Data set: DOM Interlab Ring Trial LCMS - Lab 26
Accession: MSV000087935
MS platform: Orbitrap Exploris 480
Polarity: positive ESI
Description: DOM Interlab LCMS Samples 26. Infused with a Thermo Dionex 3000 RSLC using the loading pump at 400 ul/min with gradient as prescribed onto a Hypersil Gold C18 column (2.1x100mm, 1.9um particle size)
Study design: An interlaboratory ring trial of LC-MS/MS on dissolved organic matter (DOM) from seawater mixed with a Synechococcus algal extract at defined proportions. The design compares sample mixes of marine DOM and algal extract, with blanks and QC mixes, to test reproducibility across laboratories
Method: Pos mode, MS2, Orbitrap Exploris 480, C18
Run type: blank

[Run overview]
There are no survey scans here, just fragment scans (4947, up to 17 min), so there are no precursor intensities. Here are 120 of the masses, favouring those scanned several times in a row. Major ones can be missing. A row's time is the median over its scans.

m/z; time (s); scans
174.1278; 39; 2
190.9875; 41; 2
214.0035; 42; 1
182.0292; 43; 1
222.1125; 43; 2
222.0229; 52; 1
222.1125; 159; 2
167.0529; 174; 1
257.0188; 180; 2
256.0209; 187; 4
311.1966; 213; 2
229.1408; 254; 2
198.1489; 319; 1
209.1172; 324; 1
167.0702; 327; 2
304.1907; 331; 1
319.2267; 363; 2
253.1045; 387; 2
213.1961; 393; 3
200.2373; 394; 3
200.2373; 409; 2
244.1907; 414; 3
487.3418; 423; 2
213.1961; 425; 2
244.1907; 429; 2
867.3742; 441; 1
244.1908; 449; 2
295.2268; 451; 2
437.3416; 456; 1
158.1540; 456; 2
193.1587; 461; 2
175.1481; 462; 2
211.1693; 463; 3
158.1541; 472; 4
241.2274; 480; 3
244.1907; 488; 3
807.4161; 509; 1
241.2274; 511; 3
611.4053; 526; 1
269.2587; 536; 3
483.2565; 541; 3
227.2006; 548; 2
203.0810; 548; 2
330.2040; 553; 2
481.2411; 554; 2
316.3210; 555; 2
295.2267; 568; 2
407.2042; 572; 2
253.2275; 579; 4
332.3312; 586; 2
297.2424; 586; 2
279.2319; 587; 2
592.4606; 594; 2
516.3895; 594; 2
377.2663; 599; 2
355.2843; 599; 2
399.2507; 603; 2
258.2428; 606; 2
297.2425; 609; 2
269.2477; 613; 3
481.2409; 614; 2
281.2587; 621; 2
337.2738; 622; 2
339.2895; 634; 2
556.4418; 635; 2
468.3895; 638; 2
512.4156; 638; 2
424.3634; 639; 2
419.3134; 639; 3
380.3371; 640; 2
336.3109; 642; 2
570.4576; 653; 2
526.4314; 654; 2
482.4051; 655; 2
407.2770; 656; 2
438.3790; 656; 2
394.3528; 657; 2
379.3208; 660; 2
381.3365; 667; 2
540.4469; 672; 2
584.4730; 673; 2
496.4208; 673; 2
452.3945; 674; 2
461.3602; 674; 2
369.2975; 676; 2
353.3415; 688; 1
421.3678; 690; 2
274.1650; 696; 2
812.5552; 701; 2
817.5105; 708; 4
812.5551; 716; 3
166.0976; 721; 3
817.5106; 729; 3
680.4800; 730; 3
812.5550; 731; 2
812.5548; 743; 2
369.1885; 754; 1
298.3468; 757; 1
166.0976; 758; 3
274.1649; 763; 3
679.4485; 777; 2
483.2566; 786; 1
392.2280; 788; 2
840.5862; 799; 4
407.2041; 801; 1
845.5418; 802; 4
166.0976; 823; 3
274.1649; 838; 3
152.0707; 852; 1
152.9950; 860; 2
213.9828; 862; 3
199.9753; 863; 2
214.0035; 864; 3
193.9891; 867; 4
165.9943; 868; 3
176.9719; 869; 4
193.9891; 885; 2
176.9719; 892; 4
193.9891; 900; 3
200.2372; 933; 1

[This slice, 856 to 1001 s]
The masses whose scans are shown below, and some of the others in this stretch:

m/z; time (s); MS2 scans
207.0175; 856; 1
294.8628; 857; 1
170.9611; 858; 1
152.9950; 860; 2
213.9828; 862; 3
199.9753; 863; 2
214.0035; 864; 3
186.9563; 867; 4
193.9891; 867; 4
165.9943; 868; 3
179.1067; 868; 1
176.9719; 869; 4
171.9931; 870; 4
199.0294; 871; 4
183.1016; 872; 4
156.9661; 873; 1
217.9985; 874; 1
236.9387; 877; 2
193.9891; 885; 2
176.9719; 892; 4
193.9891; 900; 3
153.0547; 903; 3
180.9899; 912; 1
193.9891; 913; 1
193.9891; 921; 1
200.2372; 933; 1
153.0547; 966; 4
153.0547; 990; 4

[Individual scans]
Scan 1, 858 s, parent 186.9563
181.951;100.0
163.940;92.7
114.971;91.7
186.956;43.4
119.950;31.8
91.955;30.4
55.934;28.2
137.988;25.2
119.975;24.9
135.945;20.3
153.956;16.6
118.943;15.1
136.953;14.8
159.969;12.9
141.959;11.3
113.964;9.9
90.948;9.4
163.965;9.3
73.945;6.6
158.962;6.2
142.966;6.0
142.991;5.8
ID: Likely inorganic or metal-containing ion.

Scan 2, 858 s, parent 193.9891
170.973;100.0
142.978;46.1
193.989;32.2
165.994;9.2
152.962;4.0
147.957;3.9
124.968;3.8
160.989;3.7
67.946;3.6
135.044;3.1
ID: Likely inorganic or metal-containing ion.

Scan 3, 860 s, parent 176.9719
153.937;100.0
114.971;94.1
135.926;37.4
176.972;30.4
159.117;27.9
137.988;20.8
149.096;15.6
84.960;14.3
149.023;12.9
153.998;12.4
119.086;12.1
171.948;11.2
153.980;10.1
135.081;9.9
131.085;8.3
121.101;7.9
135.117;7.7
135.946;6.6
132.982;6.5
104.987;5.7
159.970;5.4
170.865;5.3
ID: Likely inorganic or metal-containing ion. A better scan would help confirm this.

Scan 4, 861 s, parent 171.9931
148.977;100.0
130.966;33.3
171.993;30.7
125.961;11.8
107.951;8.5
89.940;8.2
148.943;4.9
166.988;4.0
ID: Likely inorganic or metal-containing ion.

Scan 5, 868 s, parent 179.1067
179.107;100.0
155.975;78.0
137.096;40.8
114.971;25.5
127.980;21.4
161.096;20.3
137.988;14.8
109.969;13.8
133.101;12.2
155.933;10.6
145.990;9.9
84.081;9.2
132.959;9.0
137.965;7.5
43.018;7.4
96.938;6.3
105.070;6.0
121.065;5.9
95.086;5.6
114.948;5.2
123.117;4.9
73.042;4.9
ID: Precursor loses H2O to 161.096, C2H2O to 137.096, CH2O2 to 133.101. Small ions: 137.096 C9H13O+, 133.101 C10H13+, 123.117 C9H15+, 121.065 C8H9O+, 105.070 C8H9+, 95.086 C7H11+, 84.081 C5H10N+, 43.018 C2H3O+. No formula scored well. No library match.

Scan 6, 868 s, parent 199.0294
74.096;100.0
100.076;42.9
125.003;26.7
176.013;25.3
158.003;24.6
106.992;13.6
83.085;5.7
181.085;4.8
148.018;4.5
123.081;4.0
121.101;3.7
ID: No formula scored well. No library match.

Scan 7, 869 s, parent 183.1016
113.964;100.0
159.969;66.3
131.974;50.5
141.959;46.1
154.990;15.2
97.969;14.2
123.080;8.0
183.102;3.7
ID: Likely inorganic or metal-containing ion. A better scan would help confirm this.

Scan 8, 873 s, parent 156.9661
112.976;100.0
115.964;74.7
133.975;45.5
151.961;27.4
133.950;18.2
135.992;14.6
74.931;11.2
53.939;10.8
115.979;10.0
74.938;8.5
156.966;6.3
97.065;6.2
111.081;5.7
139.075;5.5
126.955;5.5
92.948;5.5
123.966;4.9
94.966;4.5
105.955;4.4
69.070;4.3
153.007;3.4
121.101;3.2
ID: Likely inorganic or metal-containing ion.

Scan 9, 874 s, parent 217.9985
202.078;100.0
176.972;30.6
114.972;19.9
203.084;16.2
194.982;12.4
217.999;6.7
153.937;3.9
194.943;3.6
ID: Likely metal adduct ion.

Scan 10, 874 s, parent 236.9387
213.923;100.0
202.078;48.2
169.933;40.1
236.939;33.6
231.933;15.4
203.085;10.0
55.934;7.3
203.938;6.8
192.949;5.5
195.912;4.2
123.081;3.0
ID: Likely inorganic or metal-containing ion.

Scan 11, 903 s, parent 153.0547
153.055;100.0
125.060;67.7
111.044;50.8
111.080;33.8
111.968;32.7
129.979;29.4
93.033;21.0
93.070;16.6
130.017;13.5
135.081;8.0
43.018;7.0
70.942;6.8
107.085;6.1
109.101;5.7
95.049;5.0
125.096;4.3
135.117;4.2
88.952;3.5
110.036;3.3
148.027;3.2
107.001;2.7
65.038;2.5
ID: [M+H]+ of C8H8O3; a weak lead is Vanillin, COc1cc(C=O)ccc1O or something close to it. Class: Phenols.
Structure candidates for C8H8O3 [M+H]+, most likely first: Vanillin, COc1cc(C=O)ccc1O (15%); Ortho-Vanillin, COc1cccc(C=O)c1O (9%); other (76%)
Fragment ions: m/z 43.018 C2H3O+ (loss of C6H6O2); m/z 93.033 C6H5O+ (loss of C2H4O2); m/z 95.049 C6H7O+ (loss of C2H2O2); m/z 111.044 C6H7O2+ (loss of C2H2O); m/z 125.060 C7H9O2+ (loss of CO); m/z 153.055 C8H9O3+ precursor

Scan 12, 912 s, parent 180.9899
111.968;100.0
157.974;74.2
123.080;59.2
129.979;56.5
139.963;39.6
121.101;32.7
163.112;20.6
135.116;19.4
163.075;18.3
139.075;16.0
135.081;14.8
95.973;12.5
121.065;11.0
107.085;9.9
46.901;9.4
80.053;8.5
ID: No formula scored well. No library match.

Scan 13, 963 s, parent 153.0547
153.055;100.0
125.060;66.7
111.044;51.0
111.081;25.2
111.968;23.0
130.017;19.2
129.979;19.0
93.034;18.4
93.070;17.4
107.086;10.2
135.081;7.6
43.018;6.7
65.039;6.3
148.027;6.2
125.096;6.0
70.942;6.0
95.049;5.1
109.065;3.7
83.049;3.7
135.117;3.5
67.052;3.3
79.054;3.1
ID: [M+H]+ of C8H8O3; a weak lead is Vanillin, COc1cc(C=O)ccc1O or something close to it. Class: Phenols.
Structure candidates for C8H8O3 [M+H]+, most likely first: Vanillin, COc1cc(C=O)ccc1O (15%); Ortho-Vanillin, COc1cccc(C=O)c1O (9%); other (76%)
Fragment ions: m/z 43.018 C2H3O+ (loss of C6H6O2); m/z 65.039 C5H5+ (loss of C3H4O3); m/z 79.054 C6H7+ (loss of C2H2O3); m/z 83.049 C5H7O+ (loss of C3H2O2); m/z 93.034 C6H5O+ (loss of C2H4O2); m/z 95.049 C6H7O+ (loss of C2H2O2); m/z 109.065 C7H9O+ (loss of CO2); m/z 111.044 C6H7O2+ (loss of C2H2O); m/z 125.060 C7H9O2+ (loss of CO); m/z 153.055 C8H9O3+ precursor

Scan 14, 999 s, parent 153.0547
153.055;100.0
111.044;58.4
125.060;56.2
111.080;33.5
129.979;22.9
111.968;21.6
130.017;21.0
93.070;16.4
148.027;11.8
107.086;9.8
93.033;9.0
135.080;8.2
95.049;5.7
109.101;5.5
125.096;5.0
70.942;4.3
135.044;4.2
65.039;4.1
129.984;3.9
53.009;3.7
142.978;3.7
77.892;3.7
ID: [M+H]+ of C8H8O3; a weak lead is Vanillin, COc1cc(C=O)ccc1O or something close to it. Class: Phenols.
Structure candidates for C8H8O3 [M+H]+, most likely first: Vanillin, COc1cc(C=O)ccc1O (15%); Ortho-Vanillin, COc1cccc(C=O)c1O (9%); other (76%)
Fragment ions: m/z 65.039 C5H5+ (loss of C3H4O3); m/z 93.033 C6H5O+ (loss of C2H4O2); m/z 95.049 C6H7O+ (loss of C2H2O2); m/z 111.044 C6H7O2+ (loss of C2H2O); m/z 125.060 C7H9O2+ (loss of CO); m/z 135.044 C8H7O2+ (loss of H2O); m/z 153.055 C8H9O3+ precursor

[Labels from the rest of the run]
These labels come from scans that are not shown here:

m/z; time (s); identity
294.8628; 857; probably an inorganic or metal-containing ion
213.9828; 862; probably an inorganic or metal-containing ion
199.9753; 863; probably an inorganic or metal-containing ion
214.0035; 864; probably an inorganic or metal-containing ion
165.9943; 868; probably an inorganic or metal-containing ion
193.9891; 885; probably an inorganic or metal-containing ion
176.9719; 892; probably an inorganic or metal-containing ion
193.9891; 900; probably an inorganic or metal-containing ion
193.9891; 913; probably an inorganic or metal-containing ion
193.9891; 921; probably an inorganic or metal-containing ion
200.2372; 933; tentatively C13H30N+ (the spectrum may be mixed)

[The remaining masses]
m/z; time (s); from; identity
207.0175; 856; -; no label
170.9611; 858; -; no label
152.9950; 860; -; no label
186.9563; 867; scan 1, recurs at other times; probably an inorganic or metal-containing ion (perhaps background, or a peak's tail)
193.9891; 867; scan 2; probably an inorganic or metal-containing ion
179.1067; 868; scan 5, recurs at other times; no label (perhaps background, or a peak's tail)
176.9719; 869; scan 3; probably an inorganic or metal-containing ion
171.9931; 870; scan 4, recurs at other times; probably an inorganic or metal-containing ion (perhaps background, or a peak's tail)
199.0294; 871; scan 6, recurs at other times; no label (perhaps background, or a peak's tail)
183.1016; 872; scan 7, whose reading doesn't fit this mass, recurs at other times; no label (perhaps background, or a peak's tail)
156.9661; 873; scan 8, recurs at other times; probably an inorganic or metal-containing ion (perhaps background, or a peak's tail)
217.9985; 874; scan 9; probably a metal adduct ion
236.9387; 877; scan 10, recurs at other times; probably an inorganic or metal-containing ion (perhaps background, or a peak's tail)
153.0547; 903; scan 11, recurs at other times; tentatively Vanillin or an isomer, C8H8O3 [M+H]+ (perhaps background, or a peak's tail)
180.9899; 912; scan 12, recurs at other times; no label (perhaps background, or a peak's tail)
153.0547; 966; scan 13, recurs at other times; tentatively Vanillin or an isomer, C8H8O3 [M+H]+ (perhaps background, or a peak's tail)
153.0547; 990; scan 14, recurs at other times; tentatively Vanillin or an isomer, C8H8O3 [M+H]+ (perhaps background, or a peak's tail)